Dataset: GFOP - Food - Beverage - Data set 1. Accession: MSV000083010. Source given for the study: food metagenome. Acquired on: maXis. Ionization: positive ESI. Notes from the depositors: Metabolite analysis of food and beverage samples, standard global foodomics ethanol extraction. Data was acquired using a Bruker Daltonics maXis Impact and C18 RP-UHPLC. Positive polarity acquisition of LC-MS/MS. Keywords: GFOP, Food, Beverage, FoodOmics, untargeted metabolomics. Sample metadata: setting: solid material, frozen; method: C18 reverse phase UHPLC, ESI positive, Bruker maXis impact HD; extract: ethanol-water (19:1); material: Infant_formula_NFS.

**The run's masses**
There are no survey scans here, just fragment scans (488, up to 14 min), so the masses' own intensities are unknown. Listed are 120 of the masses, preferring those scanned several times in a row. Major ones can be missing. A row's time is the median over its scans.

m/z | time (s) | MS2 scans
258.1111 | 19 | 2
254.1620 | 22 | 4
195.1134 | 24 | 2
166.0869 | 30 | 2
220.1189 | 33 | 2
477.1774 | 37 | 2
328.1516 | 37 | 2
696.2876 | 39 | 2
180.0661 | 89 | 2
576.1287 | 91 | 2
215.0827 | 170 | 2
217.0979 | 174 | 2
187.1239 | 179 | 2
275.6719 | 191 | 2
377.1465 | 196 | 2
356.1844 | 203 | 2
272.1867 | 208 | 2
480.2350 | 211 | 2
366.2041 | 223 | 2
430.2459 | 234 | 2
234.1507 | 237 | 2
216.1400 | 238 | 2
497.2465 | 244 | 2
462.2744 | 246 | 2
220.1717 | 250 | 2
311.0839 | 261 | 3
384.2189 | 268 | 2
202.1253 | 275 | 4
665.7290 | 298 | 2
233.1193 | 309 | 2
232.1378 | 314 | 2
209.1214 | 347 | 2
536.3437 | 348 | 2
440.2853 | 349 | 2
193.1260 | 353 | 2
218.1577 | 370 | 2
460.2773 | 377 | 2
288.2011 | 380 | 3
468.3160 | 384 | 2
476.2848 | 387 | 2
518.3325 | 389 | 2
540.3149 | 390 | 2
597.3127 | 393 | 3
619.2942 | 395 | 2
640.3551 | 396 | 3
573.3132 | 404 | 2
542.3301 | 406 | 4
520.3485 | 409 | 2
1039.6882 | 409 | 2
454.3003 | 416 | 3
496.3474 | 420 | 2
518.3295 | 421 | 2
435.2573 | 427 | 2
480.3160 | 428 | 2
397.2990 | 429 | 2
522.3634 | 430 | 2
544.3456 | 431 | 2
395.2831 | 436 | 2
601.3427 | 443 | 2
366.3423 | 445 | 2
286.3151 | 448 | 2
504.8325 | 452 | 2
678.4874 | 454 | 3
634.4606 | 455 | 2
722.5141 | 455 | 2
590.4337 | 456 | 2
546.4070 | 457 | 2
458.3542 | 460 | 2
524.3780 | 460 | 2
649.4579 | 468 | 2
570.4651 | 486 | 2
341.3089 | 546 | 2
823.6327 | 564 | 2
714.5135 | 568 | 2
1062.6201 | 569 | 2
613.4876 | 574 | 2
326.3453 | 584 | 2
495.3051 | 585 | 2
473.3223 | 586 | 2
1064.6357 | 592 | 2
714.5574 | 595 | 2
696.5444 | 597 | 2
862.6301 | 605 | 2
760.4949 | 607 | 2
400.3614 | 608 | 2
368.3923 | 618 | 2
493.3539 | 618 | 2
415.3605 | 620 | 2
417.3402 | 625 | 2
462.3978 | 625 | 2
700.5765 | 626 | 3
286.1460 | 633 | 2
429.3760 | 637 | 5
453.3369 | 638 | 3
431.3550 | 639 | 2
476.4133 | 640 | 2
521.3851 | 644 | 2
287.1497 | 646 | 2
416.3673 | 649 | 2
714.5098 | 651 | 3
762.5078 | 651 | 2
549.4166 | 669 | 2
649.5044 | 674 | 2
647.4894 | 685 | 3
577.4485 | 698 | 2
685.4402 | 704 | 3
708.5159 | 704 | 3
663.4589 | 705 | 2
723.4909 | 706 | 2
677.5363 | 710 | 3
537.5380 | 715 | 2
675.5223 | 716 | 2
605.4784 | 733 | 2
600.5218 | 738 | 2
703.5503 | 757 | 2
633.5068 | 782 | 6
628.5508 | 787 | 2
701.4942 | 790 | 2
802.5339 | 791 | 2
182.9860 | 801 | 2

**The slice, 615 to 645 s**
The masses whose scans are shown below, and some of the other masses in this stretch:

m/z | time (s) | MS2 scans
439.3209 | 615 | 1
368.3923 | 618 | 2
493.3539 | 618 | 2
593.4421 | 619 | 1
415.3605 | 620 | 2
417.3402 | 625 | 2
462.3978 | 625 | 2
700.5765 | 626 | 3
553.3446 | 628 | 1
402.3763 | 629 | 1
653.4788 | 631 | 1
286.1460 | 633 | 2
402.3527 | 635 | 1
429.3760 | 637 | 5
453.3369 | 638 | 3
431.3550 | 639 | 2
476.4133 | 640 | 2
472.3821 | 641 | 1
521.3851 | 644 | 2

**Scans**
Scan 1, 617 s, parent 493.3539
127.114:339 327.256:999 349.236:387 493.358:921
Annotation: Ion formula probably C27H50NaO6+.
Peak assignments: 127.114 C8H15O+ | 349.236 C19H34NaO4+ | 493.358 precursor

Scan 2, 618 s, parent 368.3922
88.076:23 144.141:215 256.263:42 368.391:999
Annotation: Composition C24H50NO+; not identified further.
Peak assignments: 88.076 C4H10NO+ | 144.141 C8H18NO+ | 256.263 C16H34NO+ | 368.391 precursor

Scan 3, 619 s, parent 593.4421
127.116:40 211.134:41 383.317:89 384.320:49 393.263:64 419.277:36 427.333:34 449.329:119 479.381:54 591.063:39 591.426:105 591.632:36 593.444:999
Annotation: Ion formula probably C33H62NaO7+.
Peak assignments: 393.263 C21H38NaO5+ | 419.277 C23H40NaO5+ | 449.329 C25H46NaO5+ | 479.381 C29H51O5+ | 593.444 precursor

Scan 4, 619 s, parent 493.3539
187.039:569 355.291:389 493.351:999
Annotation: Ion formula probably C27H50NaO6+.

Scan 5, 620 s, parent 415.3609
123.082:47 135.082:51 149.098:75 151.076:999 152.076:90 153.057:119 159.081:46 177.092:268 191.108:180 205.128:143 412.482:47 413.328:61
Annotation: Ion formula probably C28H47O2+.
Structure candidates for C28H46O2 [M+H]+, most likely first: CC(C)=CCCC(C)CCCC(C)CCCC1(C)CCc2cc(O)c(C)c(C)c2O1: 0.28 | CC(C)=CCCC(C)CCCC(C)CCCC1(C)CCc2c(C)c(O)cc(C)c2O1: 0.13 | something else: 0.59
Peak assignments: 123.082 C8H11O+ | 135.082 C9H11O+ | 149.098 C10H13O+ | 151.076 C9H11O2+ | 159.081 C11H11O+ | 177.092 C11H13O2+ | 191.108 C12H15O2+

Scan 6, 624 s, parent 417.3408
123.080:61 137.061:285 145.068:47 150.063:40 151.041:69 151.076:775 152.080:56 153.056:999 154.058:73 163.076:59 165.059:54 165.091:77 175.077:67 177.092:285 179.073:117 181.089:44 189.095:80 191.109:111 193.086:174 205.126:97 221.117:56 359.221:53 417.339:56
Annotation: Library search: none. Formula candidates: C27H45O3+ 0.49; C24H49O3S+ 0.27.

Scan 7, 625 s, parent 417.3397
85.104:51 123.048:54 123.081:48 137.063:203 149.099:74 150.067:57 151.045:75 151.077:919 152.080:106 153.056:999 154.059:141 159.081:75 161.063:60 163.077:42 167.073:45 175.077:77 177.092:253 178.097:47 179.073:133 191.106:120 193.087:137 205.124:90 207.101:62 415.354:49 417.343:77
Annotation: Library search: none. Formula candidates: C27H45O3+ 0.67. Assuming C27H45O3+: assigned product ions: 207.101 C12H15O3+, 205.124 C13H17O2+, 193.087 C11H13O3+, 191.106 C12H15O2+, 179.073 C10H11O3+, 177.092 C11H13O2+, 175.077 C11H11O2+, 167.073 C9H11O3+, 163.077 C10H11O2+, 159.081 C11H11O+, 153.056 C8H9O3+, 151.077 C9H11O2+, 149.099 C10H13O+, 123.081 C8H11O+.

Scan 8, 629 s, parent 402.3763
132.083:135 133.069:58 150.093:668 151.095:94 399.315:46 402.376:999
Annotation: C27H48NO+; most likely C27H47NO as [M+H]+. No structure assigned. This scan alone may not settle the call.
Structure candidates for C27H47NO [M+H]+, most likely first: CCCCCCCCCCCCCCCCCC(=O)N(C)CCc1ccccc1 (in silico): 0.17 | something else: 0.83
Peak assignments: 132.083 C9H10N+ | 150.093 C9H12NO+ | 402.376 precursor

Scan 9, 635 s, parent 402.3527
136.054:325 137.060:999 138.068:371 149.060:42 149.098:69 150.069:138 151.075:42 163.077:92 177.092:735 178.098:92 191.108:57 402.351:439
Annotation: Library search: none. Formula candidates: C23H49NO2P+ 0.24.

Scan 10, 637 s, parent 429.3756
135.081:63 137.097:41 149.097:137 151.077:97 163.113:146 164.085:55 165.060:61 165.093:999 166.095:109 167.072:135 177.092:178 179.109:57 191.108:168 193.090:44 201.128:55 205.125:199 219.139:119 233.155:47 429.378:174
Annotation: Ion formula probably C29H49O2+.
Peak assignments: 135.081 C9H11O+ | 137.097 C9H13O+ | 149.097 C10H13O+ | 151.077 C9H11O2+ | 163.113 C11H15O+ | 165.093 C10H13O2+ | 177.092 C11H13O2+ | 179.109 C11H15O2+ | 191.108 C12H15O2+ | 201.128 C14H17O+ | 205.125 C13H17O2+ | 219.139 C14H19O2+ | 233.155 C15H21O2+ | 429.378 precursor

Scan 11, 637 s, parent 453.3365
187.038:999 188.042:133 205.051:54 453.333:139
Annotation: Ion formula probably C28H46NaO3+.
Structure candidates for C28H46O3 [M+Na]+, most likely first: Cc1c(O)cc2c(c1C=O)OC(C)(CCCC(C)CCCC(C)CCCC(C)C)CC2: 0.11 | Cc1cc(O)c(C=O)c2c1OC(C)(CCCC(C)CCCC(C)CCCC(C)C)CC2: 0.10 | CC(=O)c1c(O)ccc2c1OC(C)(CCCC(C)CCCC(C)CCCC(C)C)CC2: 0.06 | CC(=O)c1cc2c(cc1O)OC(C)(CCCC(C)CCCC(C)CCCC(C)C)CC2: 0.04 | something else: 0.69

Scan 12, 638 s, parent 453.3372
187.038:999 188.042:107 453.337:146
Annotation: Ion formula probably C28H46NaO3+.
Structure candidates for C28H46O3 [M+Na]+, most likely first: Cc1c(O)cc2c(c1C=O)OC(C)(CCCC(C)CCCC(C)CCCC(C)C)CC2: 0.11 | Cc1cc(O)c(C=O)c2c1OC(C)(CCCC(C)CCCC(C)CCCC(C)C)CC2: 0.10 | CC(=O)c1c(O)ccc2c1OC(C)(CCCC(C)CCCC(C)CCCC(C)C)CC2: 0.06 | CC(=O)c1cc2c(cc1O)OC(C)(CCCC(C)CCCC(C)CCCC(C)C)CC2: 0.04 | something else: 0.69

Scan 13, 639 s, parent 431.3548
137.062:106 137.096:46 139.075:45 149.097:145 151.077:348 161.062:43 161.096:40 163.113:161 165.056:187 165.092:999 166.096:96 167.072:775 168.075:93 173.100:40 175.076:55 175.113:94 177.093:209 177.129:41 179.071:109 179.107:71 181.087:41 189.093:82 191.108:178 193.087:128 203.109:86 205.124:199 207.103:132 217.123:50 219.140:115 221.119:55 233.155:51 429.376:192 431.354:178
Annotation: Ion formula probably C28H47O3+. This scan alone may not settle the call.
Structure candidates for C28H46O3 [M+H]+, most likely first: CC1=C(C)C2=C(CCC(C)(CCCC(C)CCCC(C)CCCC(C)C)O2)C(=O)C1=O: 0.07 | CC(=CCC1=C(O)C(C)=C(C)C(=O)C1=O)CCCC(C)CCCC(C)CCCC(C)C: 0.04 | Cc1c(O)cc2c(c1C)OC(C)(CCCC(C)CCCC(C)CCCC(C)C)CC2=O: 0.03 | something else: 0.86
Peak assignments: 137.062 C8H9O2+ | 137.096 C9H13O+ | 139.075 C8H11O2+ | 149.097 C10H13O+ | 151.077 C9H11O2+ | 161.062 C10H9O2+ | 161.096 C11H13O+ | 163.113 C11H15O+ | 165.056 C9H9O3+ | 165.092 C10H13O2+ | 167.072 C9H11O3+ | 175.076 C11H11O2+ | 175.113 C12H15O+ | 177.093 C11H13O2+ | 177.129 C12H17O+ | 179.071 C10H11O3+ | 179.107 C11H15O2+ | 181.087 C10H13O3+ | 189.093 C12H13O2+ | 191.108 C12H15O2+ | 193.087 C11H13O3+ | 203.109 C13H15O2+ | 205.124 C13H17O2+ | 207.103 C12H15O3+ | 217.123 C14H17O2+ | 219.140 C14H19O2+ | 221.119 C13H17O3+ | 233.155 C15H21O2+ | 431.354 precursor

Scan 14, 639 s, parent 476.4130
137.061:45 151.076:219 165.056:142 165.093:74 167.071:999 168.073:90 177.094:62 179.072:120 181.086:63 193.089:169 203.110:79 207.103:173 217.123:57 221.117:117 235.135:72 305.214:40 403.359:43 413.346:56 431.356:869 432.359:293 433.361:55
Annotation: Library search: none. Formula candidates: C30H54NO3+ 0.80. Top candidate: [M+H]+ of C30H53NO3. Assuming C30H54NO3+: peaks explained: 431.356 C28H47O3+, 413.346 C28H45O2+, 403.359 C27H47O2+, 305.214 C19H29O3+, 235.135 C14H19O3+, 221.117 C13H17O3+, 217.123 C14H17O2+, 207.103 C12H15O3+, 203.110 C13H15O2+, 193.089 C11H13O3+, 181.086 C10H13O3+, 179.072 C10H11O3+, 167.071 C9H11O3+, 165.093 C10H13O2+, 165.056 C9H9O3+, 151.076 C9H11O2+, 137.061 C8H9O2+. Mass differences fit C2H7N to 431.356.

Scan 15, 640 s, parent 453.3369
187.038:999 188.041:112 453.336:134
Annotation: Ion formula probably C28H46NaO3+.
Structure candidates for C28H46O3 [M+Na]+, most likely first: Cc1c(O)cc2c(c1C=O)OC(C)(CCCC(C)CCCC(C)CCCC(C)C)CC2: 0.11 | Cc1cc(O)c(C=O)c2c1OC(C)(CCCC(C)CCCC(C)CCCC(C)C)CC2: 0.10 | CC(=O)c1c(O)ccc2c1OC(C)(CCCC(C)CCCC(C)CCCC(C)C)CC2: 0.06 | CC(=O)c1cc2c(cc1O)OC(C)(CCCC(C)CCCC(C)CCCC(C)C)CC2: 0.04 | something else: 0.69

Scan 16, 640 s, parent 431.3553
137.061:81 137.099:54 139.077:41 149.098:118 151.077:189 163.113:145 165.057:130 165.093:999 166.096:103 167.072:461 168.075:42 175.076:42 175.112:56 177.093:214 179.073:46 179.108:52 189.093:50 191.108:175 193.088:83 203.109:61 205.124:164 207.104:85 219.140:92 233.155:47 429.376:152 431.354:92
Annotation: Ion formula probably C28H47O3+. This scan alone may not settle the call.
Structure candidates for C28H46O3 [M+H]+, most likely first: CC1=C(C)C2=C(CCC(C)(CCCC(C)CCCC(C)CCCC(C)C)O2)C(=O)C1=O: 0.07 | CC(=CCC1=C(O)C(C)=C(C)C(=O)C1=O)CCCC(C)CCCC(C)CCCC(C)C: 0.04 | Cc1c(O)cc2c(c1C)OC(C)(CCCC(C)CCCC(C)CCCC(C)C)CC2=O: 0.03 | something else: 0.86
Peak assignments: 137.061 C8H9O2+ | 137.099 C9H13O+ | 139.077 C8H11O2+ | 149.098 C10H13O+ | 151.077 C9H11O2+ | 163.113 C11H15O+ | 165.057 C9H9O3+ | 165.093 C10H13O2+ | 167.072 C9H11O3+ | 175.076 C11H11O2+ | 175.112 C12H15O+ | 177.093 C11H13O2+ | 179.073 C10H11O3+ | 179.108 C11H15O2+ | 189.093 C12H13O2+ | 191.108 C12H15O2+ | 193.088 C11H13O3+ | 203.109 C13H15O2+ | 205.124 C13H17O2+ | 207.104 C12H15O3+ | 219.140 C14H19O2+ | 233.155 C15H21O2+ | 431.354 precursor

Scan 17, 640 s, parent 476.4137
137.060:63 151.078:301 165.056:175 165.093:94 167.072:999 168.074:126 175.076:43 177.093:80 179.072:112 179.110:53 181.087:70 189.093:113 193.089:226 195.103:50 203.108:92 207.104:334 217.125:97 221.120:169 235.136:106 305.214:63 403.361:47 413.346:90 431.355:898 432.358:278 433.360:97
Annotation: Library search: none. Formula candidates: C30H54NO3+ 0.75. Top candidate: [M+H]+ of C30H53NO3. Assuming C30H54NO3+: fragments: 431.355 C28H47O3+, 413.346 C28H45O2+, 403.361 C27H47O2+, 305.214 C19H29O3+, 235.136 C14H19O3+, 221.120 C13H17O3+, 217.125 C14H17O2+, 207.104 C12H15O3+, 203.108 C13H15O2+, 195.103 C11H15O3+, 193.089 C11H13O3+, 189.093 C12H13O2+, 181.087 C10H13O3+, 179.072 C10H11O3+, 177.093 C11H13O2+, 175.076 C11H11O2+, 167.072 C9H11O3+, 165.093 C10H13O2+, 165.056 C9H9O3+, 151.078 C9H11O2+, 137.060 C8H9O2+. Mass differences fit C2H7N to 431.355.

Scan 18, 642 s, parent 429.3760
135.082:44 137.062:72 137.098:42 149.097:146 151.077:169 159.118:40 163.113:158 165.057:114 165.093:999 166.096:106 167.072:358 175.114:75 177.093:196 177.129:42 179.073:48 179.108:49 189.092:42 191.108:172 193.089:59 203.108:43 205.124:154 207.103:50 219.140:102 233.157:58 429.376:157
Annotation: Ion formula probably C29H49O2+.
Peak assignments: 135.082 C9H11O+ | 137.062 C8H9O2+ | 137.098 C9H13O+ | 149.097 C10H13O+ | 151.077 C9H11O2+ | 159.118 C12H15+ | 163.113 C11H15O+ | 165.093 C10H13O2+ | 175.114 C12H15O+ | 177.093 C11H13O2+ | 177.129 C12H17O+ | 179.108 C11H15O2+ | 189.092 C12H13O2+ | 191.108 C12H15O2+ | 203.108 C13H15O2+ | 205.124 C13H17O2+ | 219.140 C14H19O2+ | 233.157 C15H21O2+ | 429.376 precursor

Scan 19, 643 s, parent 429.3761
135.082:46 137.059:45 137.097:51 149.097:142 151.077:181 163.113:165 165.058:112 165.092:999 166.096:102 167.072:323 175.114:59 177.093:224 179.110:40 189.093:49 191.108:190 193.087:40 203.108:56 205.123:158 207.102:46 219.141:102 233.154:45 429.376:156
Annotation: Ion formula probably C29H49O2+.
Peak assignments: 135.082 C9H11O+ | 137.059 C8H9O2+ | 137.097 C9H13O+ | 149.097 C10H13O+ | 151.077 C9H11O2+ | 163.113 C11H15O+ | 165.092 C10H13O2+ | 175.114 C12H15O+ | 177.093 C11H13O2+ | 189.093 C12H13O2+ | 191.108 C12H15O2+ | 203.108 C13H15O2+ | 205.123 C13H17O2+ | 219.141 C14H19O2+ | 233.154 C15H21O2+ | 429.376 precursor

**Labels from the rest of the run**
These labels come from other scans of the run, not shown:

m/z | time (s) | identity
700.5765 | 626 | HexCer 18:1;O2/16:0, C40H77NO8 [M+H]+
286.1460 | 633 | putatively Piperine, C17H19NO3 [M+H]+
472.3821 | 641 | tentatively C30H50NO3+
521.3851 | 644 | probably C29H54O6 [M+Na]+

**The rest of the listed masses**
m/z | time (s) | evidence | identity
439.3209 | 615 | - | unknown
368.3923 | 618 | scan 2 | C24H50NO+
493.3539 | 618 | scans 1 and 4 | tentatively C27H50NaO6+
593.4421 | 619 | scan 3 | tentatively C33H62NaO7+
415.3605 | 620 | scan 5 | tentatively C28H47O2+
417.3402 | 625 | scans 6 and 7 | unknown
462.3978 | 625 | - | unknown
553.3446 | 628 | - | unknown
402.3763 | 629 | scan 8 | probably C27H47NO [M+H]+
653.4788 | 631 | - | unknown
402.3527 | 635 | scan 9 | unknown
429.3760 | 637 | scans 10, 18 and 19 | tentatively C29H49O2+
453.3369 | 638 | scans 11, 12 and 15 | tentatively C28H46NaO3+
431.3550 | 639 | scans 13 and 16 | tentatively C28H47O3+
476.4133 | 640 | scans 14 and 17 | unknown